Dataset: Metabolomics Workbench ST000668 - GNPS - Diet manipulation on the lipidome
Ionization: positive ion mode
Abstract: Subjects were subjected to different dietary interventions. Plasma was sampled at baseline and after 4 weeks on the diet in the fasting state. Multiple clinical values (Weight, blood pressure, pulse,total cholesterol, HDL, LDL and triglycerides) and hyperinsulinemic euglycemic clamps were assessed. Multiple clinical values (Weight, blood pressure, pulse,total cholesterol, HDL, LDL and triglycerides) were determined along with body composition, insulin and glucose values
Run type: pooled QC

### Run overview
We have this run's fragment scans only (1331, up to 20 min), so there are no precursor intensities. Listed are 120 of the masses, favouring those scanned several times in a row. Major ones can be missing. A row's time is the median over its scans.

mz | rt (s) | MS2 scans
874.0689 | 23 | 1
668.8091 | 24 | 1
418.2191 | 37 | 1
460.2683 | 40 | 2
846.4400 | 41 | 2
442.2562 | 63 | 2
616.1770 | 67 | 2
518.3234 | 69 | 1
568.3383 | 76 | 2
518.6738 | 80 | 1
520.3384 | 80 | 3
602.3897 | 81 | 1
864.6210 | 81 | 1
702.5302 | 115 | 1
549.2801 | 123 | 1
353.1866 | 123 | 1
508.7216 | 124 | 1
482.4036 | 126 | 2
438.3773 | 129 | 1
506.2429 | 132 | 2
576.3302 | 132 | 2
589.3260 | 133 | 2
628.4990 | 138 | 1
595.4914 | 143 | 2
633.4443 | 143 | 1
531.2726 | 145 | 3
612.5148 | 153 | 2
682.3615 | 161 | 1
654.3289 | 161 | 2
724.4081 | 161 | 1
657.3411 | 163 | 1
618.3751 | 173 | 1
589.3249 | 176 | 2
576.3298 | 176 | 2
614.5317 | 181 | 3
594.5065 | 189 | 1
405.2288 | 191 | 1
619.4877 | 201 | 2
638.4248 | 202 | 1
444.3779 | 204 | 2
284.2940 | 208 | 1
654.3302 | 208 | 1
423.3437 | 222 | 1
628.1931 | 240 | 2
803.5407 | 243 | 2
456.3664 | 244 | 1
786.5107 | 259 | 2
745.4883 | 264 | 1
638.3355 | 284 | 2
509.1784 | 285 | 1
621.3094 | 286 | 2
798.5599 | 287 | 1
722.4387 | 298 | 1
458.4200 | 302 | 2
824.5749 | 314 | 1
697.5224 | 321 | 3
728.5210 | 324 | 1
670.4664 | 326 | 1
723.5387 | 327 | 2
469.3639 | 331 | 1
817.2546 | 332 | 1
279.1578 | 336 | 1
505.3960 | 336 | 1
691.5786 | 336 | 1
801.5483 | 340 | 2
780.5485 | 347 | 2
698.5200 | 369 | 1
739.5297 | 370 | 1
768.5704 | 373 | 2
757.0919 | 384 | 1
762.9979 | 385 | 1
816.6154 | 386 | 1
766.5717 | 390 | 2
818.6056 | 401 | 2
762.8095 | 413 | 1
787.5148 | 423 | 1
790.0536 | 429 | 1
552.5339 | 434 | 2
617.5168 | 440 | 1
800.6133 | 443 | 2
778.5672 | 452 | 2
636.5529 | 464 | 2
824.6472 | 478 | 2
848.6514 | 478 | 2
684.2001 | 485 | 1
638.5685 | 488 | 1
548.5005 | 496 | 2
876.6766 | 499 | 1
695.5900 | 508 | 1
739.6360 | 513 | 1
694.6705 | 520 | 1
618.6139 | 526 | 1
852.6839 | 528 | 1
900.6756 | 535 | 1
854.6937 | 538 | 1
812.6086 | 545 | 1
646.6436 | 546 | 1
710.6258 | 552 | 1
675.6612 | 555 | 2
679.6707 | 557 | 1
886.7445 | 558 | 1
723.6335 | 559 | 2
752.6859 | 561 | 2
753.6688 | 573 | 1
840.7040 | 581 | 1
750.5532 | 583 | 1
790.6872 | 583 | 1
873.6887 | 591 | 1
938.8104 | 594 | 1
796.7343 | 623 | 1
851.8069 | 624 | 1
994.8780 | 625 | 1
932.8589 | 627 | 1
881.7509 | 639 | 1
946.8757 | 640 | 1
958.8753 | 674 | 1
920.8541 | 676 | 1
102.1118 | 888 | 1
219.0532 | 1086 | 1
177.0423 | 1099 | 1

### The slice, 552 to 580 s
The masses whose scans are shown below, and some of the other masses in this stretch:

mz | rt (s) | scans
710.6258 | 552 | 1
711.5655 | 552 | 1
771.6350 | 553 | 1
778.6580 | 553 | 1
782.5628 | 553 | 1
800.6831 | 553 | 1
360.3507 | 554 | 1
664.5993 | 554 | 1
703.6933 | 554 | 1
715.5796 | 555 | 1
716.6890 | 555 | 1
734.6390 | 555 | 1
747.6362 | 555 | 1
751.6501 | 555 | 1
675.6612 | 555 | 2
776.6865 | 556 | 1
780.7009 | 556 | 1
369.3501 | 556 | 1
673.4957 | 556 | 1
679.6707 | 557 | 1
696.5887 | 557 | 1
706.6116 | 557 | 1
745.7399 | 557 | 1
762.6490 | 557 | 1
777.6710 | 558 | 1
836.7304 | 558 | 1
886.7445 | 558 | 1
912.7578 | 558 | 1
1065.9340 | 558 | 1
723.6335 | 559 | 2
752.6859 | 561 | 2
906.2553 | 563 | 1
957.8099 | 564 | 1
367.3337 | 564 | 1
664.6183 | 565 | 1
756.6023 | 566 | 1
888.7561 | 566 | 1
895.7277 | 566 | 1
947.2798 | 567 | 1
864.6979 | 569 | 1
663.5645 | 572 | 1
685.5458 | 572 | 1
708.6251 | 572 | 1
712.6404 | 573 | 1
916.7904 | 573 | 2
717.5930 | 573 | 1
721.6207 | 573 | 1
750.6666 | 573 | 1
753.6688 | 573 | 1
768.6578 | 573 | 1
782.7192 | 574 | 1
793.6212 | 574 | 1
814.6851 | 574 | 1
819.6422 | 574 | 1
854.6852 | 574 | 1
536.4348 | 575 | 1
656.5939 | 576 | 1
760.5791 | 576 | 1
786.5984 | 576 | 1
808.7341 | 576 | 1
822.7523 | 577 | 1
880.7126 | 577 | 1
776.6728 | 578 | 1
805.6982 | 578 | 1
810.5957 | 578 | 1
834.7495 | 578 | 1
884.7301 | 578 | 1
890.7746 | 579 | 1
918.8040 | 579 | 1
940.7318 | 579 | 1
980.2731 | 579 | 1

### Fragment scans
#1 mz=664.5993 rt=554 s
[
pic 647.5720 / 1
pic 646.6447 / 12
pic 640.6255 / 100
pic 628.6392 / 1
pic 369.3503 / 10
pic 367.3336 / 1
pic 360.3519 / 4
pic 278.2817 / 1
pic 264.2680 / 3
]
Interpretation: The ion is C45H78NO2+. Some main peaks are unassigned, so the spectrum may be mixed.

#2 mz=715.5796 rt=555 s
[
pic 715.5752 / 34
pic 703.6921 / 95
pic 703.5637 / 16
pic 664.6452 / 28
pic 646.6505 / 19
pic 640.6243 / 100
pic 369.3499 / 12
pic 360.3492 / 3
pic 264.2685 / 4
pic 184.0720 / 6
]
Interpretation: The ion is C43H80NaO6+. Another ion of the same compound would help confirm this. Some main peaks are unassigned, so the spectrum may be mixed.

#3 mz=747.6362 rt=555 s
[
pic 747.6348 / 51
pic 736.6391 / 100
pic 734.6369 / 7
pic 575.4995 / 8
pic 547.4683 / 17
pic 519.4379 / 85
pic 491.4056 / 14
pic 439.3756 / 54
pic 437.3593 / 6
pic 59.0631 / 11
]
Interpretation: Ion formula probably C49H83N2O3+. Another ion of the same compound would help confirm this. Some main peaks are unassigned, so the spectrum may be mixed.

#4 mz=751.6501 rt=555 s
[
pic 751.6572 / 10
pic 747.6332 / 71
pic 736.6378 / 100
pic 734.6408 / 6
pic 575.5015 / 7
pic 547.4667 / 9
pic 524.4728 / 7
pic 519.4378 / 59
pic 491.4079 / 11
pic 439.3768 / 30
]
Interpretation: Ion formula probably C45H87N2O6+. Another ion of the same compound would help confirm this. Estimated probability 0.75.
Annotated peaks: 439.3768 C27H51O4+; 547.4667 C30H63N2O6+; 736.6378 C44H84N2O6+•; 751.6572 C45H87N2O6+ (precursor)

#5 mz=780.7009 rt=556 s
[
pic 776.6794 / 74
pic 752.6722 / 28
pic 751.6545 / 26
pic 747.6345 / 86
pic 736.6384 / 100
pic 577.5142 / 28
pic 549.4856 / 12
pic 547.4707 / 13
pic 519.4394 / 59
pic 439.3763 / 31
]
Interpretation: Ion formula probably C48H94NO6+. A better scan would help confirm this.

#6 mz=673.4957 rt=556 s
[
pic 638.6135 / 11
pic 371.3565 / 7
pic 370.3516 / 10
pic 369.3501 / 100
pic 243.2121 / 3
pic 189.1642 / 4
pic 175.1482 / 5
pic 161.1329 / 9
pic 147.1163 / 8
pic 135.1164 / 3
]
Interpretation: Low-mass fragments fit 161.1329 C12H17+, 147.1163 C11H15+.

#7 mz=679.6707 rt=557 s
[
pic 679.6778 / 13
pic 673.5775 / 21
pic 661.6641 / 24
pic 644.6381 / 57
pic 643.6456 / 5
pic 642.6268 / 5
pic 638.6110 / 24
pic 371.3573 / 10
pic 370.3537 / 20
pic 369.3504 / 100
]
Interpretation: Likely inorganic or metal-containing ion. A better scan would help confirm this. Estimated probability 0.75.

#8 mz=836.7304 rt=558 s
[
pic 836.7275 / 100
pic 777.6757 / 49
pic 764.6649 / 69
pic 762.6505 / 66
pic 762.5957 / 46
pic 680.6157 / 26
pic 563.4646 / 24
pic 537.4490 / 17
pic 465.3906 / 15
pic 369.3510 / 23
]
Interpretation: Ion formula probably C51H98NO7+. The call may need more than this one scan. Estimated probability 0.54.
Annotated peaks: 369.3510 C27H45+; 465.3906 C29H53O4+; 537.4490 C33H61O5+; 563.4646 C35H63O5+; 680.6157 C42H82NO5+; 764.6649 C51H88O4+•; 836.7275 C51H98NO7+ (precursor)

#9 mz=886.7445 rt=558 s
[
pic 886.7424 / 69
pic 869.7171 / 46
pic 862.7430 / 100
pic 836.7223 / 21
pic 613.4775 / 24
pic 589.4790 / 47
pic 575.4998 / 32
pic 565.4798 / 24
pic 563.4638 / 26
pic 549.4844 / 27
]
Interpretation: The ion is C55H100NO7+. Estimated probability 0.93. Likely class: Glycerolipids. A better scan would help confirm this.
Annotated peaks: 549.4844 C35H65O4+; 563.4638 C35H63O5+; 565.4798 C35H65O5+; 575.4998 C37H67O4+; 589.4790 C37H65O5+; 869.7171 C55H97O7+; 886.7424 C55H100NO7+ (precursor)

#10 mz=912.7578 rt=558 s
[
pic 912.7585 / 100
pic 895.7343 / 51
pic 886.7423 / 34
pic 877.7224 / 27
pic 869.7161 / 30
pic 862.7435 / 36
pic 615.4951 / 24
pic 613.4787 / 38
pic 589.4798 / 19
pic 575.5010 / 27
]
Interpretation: The ion is C57H102NO7+. Estimated probability 0.93. Likely class: Glycerolipids.
Annotated peaks: 575.5010 C37H67O4+; 589.4798 C37H65O5+; 613.4787 C39H65O5+; 615.4951 C39H67O5+; 862.7435 C53H100NO7+; 869.7161 C55H97O7+; 877.7224 C57H97O6+; 895.7343 C57H99O7+; 912.7585 C57H102NO7+ (precursor)

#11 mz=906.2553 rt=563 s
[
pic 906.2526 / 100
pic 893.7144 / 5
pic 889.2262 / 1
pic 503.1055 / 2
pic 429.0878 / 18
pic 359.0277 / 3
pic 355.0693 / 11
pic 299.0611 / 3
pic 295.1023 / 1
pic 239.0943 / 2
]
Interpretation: Likely siloxane background ion. A better scan would help confirm this. Estimated probability 0.93.

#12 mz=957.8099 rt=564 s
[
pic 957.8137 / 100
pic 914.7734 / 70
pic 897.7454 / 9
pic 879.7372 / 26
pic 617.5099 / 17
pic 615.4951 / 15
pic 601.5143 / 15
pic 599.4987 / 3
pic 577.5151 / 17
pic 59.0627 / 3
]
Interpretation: Ion formula probably C60H109O8+. Estimated probability 0.76.
Chance of each structure for C60H108O8 [M+H]+: Anhydrosorbitol trioleate, CCCCCCCCC=CCCCCCCCC(=O)OCC(OC(=O)CCCCCCCC=CCCCCCCCC)C1OCC(O)C1OC(=O)CCCCCCCC=CCCCCCCCC 0.39; none of these 0.61
Annotated peaks: 577.5151 C37H69O4+; 599.4987 C39H67O4+; 601.5143 C39H69O4+; 615.4951 C39H67O5+; 617.5099 C39H69O5+; 879.7372 C57H99O6+; 957.8137 C60H109O8+ (precursor)

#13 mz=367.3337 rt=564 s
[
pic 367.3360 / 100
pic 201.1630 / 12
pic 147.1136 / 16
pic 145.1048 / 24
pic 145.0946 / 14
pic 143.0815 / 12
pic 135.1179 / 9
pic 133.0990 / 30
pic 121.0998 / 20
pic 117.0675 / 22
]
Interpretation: The ion is C27H43+.

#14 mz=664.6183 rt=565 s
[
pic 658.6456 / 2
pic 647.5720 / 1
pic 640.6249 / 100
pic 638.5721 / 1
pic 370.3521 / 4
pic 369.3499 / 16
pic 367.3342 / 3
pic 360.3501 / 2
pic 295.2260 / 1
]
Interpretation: Formula candidates: C42H82NO4+ 0.30.

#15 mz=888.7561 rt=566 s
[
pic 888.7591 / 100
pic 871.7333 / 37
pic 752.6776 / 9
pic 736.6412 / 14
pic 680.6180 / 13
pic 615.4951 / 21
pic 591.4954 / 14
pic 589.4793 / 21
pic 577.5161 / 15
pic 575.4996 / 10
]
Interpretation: The ion is C55H102NO7+. Estimated probability 1.00. Likely class: Glycerolipids.
Annotated peaks: 575.4996 C37H67O4+; 577.5161 C37H69O4+; 589.4793 C37H65O5+; 591.4954 C37H67O5+; 615.4951 C39H67O5+; 680.6180 C42H82NO5+; 736.6412 C45H86NO6+; 752.6776 C46H90NO6+; 871.7333 C55H99O7+; 888.7591 C55H102NO7+ (precursor)

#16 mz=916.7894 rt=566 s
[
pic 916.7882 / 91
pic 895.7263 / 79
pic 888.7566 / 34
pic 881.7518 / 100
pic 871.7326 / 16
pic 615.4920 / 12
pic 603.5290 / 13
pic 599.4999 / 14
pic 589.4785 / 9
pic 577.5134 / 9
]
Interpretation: Ion formula probably C57H106NO7+.

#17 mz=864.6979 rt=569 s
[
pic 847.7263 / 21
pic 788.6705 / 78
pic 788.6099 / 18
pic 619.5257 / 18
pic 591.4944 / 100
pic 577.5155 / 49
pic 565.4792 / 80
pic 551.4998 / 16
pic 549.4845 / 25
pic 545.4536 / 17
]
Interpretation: The ion is C55H94NO6+. Estimated probability 0.98. Likely class: Glycerolipids.
Annotated peaks: 545.4536 C35H61O4+; 549.4845 C35H65O4+; 551.4998 C35H67O4+; 565.4792 C35H65O5+; 577.5155 C37H69O4+; 591.4944 C37H67O5+; 619.5257 C39H71O5+; 788.6705 C49H90NO6+

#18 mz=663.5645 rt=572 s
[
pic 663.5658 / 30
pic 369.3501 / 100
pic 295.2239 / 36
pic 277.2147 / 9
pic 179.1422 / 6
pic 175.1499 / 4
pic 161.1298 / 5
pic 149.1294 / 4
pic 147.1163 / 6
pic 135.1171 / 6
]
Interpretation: C45H75O3+; most likely C45H74O3 as [M+H]+. No structure assigned. Estimated probability 0.99. Likely class: Steroids and steroid derivatives.
Chance of each structure for C45H74O3 [M+H]+: CCCCCc1oc(CCCCCCC(=O)OC2CCC3(C)C(=CCC4C3CCC3(C)C(C(C)CCCC(C)C)CCC43)C2)c(C)c1C 0.14; none of these 0.86
Annotated peaks: 135.1171 C10H15+; 147.1163 C11H15+; 179.1422 C12H19O+; 277.2147 C18H29O2+; 369.3501 C27H45+; 663.5658 C45H75O3+ (precursor)

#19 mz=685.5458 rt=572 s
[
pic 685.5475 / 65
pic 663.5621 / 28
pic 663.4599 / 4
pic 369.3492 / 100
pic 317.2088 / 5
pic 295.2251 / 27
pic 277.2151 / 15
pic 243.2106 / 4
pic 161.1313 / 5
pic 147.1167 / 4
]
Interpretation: Appears at about the same time as scan 18, and together they fit one molecule, C45H74O3, as [M+H]+ there and [M+Na]+ here. The ion is then C45H74NaO3+.
Annotated peaks: 161.1313 C12H17+; 243.2106 C18H27+; 685.5475 C45H74NaO3+ (precursor)

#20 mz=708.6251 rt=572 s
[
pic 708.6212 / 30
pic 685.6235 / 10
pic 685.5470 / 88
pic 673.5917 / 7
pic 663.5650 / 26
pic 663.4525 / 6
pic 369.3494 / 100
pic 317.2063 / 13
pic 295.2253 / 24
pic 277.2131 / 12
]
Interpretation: C47H82NO3+; most likely C47H78O3 as [M+NH4]+. No structure assigned.

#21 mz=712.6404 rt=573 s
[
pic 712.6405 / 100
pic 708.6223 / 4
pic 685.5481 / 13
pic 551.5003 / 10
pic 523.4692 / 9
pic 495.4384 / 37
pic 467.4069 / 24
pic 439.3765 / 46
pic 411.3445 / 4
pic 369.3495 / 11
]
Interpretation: triacylglycerol; TG 40:0; C43H82O6; [M+NH4]+.
Annotated peaks: 369.3495 C27H45+; 411.3445 C25H47O4+; 439.3765 C27H51O4+; 467.4069 C29H55O4+; 495.4384 C31H59O4+; 523.4692 C33H63O4+; 551.5003 C35H67O4+; 712.6405 C43H86NO6+ (precursor)

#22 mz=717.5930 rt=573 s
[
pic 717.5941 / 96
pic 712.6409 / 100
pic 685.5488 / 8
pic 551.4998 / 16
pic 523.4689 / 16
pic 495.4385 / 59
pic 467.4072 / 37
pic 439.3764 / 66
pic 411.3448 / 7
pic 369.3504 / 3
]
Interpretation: Appears at about the same time as scan 21, and together they fit one molecule, C43H82O6, as [M+NH4]+ there and [M+Na]+ here. So this ion is probably C43H82NaO6+.

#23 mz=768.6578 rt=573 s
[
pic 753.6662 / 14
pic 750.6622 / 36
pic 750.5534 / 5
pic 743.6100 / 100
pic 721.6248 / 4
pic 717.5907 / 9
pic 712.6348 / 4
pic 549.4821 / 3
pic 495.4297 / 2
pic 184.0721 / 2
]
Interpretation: Ion formula probably C53H86NO2+. A better scan would help confirm this. Some main peaks are unassigned, so the spectrum may be mixed.

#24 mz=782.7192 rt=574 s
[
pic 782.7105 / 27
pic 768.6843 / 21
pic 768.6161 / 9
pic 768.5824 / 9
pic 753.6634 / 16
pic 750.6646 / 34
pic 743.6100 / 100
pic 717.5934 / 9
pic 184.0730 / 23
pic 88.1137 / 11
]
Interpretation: The ion is C48H96NO6+. Some main peaks are unassigned, so the spectrum may be mixed.

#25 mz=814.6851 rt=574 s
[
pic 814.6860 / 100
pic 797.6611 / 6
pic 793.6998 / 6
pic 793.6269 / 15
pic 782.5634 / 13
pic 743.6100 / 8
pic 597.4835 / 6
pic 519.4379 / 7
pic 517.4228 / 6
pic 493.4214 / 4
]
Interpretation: Ion formula probably C51H92NO6+. Estimated probability 0.89.
Annotated peaks: 493.4214 C31H57O4+; 517.4228 C33H57O4+; 519.4379 C33H59O4+; 597.4835 C39H65O4+; 743.6100 C46H81NO6+•; 797.6611 C51H89O6+; 814.6860 C51H92NO6+ (precursor)

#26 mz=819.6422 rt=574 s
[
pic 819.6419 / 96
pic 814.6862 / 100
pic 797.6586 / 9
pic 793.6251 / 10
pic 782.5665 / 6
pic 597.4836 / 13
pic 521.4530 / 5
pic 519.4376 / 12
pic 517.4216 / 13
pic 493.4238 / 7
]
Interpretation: Ion formula probably C51H88NaO6+. Another ion of the same compound would help confirm this.

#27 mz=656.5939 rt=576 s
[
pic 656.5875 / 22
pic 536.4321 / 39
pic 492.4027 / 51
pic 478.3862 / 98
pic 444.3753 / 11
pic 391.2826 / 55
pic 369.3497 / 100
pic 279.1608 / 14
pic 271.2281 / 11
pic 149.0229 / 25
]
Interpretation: Ion formula probably C43H78NO3+. A better scan would help confirm this. Some main peaks are unassigned, so the spectrum may be mixed.

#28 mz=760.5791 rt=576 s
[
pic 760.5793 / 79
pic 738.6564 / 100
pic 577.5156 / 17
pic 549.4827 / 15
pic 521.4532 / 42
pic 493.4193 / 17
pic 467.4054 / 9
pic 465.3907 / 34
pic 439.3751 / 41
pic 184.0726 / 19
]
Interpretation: Ion formula probably C42H83NO8P+. A better scan would help confirm this. Estimated probability 0.84.
Annotated peaks: 184.0726 C5H15NO4P+; 439.3751 C27H51O4+; 465.3907 C29H53O4+; 521.4532 C33H61O4+; 577.5156 C37H69O4+; 760.5793 C42H83NO8P+ (precursor)

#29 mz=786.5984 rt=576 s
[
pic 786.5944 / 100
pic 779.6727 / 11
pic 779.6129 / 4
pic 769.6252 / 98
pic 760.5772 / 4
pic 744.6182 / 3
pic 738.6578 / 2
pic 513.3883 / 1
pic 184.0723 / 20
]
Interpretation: Ion formula probably C44H85NO8P+.

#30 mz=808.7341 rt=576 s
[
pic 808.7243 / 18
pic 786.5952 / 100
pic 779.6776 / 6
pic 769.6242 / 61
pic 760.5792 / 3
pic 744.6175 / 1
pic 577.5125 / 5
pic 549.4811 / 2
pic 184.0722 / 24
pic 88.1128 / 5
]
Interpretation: Ion formula probably C50H98NO6+. A better scan would help confirm this. Some main peaks are unassigned, so the spectrum may be mixed.

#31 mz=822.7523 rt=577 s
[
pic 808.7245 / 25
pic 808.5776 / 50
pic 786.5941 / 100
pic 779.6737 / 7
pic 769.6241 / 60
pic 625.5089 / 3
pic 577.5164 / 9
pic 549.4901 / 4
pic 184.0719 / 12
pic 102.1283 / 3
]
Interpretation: Ion formula probably C51H100NO6+. A better scan would help confirm this. Some main peaks are unassigned, so the spectrum may be mixed.

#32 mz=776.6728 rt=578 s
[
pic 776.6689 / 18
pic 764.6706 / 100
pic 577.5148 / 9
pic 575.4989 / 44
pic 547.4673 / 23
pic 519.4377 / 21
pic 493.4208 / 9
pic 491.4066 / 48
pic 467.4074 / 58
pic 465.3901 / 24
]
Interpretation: The ion is C48H90NO6+. Estimated probability 0.94. Likely class: Glycerolipids.
Annotated peaks: 467.4074 C29H55O4+; 491.4066 C31H55O4+; 519.4377 C33H59O4+; 575.4989 C37H67O4+; 577.5148 C37H69O4+; 776.6689 C48H90NO6+ (precursor)

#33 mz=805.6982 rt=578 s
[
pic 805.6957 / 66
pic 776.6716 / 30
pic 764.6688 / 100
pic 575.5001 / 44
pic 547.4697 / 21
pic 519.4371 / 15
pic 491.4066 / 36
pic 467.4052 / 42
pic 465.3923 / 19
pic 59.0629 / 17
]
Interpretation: Ion formula probably C49H93N2O6+. Another ion of the same compound would help confirm this. Estimated probability 0.52.
Annotated peaks: 764.6688 C46H88N2O6+•; 776.6716 C48H90NO6+; 805.6957 C49H93N2O6+ (precursor)

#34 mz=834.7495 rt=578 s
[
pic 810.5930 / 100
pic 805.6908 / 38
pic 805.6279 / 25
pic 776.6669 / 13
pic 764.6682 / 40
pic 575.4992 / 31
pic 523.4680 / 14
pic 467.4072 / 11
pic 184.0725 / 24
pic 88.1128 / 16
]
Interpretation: The ion is C52H100NO6+. Some main peaks are unassigned, so the spectrum may be mixed.

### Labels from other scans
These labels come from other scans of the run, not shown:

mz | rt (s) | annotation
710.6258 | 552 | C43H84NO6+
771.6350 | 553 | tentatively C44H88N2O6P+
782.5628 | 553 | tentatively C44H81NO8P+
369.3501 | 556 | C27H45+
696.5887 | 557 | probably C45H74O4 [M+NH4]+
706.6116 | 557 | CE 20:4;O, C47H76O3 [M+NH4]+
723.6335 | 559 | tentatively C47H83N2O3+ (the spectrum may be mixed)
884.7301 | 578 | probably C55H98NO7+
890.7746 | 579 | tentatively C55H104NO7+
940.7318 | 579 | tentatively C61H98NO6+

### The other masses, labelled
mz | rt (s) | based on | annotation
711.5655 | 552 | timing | probably [M+Na]+ of the molecule that gives 706.6116 (CE 20:4;O)
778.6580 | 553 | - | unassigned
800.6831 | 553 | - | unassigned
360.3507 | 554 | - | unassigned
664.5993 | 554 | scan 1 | probably C45H78NO2+ (the spectrum may be mixed)
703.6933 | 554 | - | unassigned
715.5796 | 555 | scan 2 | probably C43H80NaO6+ (the spectrum may be mixed)
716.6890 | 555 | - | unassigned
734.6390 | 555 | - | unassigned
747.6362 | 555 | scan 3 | tentatively C49H83N2O3+ (the spectrum may be mixed)
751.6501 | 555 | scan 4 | tentatively C45H87N2O6+
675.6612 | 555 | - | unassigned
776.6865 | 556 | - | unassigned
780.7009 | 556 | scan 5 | tentatively C48H94NO6+
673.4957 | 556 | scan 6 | unassigned
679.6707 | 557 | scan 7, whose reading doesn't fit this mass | unassigned
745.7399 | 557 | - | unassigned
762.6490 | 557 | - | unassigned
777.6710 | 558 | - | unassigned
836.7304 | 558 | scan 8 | tentatively C51H98NO7+
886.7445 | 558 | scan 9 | probably C55H100NO7+
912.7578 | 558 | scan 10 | C57H102NO7+
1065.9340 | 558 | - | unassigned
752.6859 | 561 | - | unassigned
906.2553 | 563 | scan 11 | probably a siloxane background ion
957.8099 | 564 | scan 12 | tentatively C60H109O8+
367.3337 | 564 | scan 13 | probably C27H43+
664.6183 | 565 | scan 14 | unassigned
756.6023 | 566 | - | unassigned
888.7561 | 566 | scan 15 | C55H102NO7+
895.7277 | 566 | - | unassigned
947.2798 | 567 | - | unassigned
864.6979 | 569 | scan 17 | C55H94NO6+
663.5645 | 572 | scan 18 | probably C45H74O3 [M+H]+
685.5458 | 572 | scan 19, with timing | probably [M+Na]+ of the molecule that gives 663.5645 (C45H74O3)
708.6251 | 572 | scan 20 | probably C47H78O3 [M+NH4]+
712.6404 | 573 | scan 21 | TG 40:0, C43H82O6 [M+NH4]+
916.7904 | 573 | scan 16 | tentatively C57H106NO7+
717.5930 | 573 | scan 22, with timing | probably [M+Na]+ of the molecule that gives 712.6404 (TG 40:0)
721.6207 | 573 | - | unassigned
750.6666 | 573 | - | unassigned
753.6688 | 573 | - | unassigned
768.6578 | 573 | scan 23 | tentatively C53H86NO2+ (the spectrum may be mixed)
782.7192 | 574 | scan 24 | probably C48H96NO6+ (the spectrum may be mixed)
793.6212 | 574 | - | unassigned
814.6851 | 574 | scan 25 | tentatively C51H92NO6+
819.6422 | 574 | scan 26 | tentatively C51H88NaO6+
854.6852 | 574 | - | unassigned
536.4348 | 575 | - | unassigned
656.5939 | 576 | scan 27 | tentatively C43H78NO3+ (the spectrum may be mixed)
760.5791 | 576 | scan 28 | tentatively C42H83NO8P+
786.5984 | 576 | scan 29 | tentatively C44H85NO8P+
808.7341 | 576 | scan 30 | tentatively C50H98NO6+ (the spectrum may be mixed)
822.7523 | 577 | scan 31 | tentatively C51H100NO6+ (the spectrum may be mixed)
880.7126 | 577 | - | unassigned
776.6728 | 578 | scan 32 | C48H90NO6+
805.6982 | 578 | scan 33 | tentatively C49H93N2O6+
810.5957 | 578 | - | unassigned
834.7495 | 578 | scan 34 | probably C52H100NO6+ (the spectrum may be mixed)
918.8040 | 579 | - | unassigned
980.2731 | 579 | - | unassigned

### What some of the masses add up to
- At 557 s, 2 masses probably come from one molecule, CE 20:4;O (C47H76O3): 706.6116 [M+NH4]+ and 711.5655 [M+Na]+.
- At 572 s, 2 masses probably come from one molecule, C45H74O3: 663.5645 [M+H]+ and 685.5458 [M+Na]+.
- At 573 s, 2 masses probably come from one molecule, TG 40:0 (C43H82O6): 712.6404 [M+NH4]+ and 717.5930 [M+Na]+.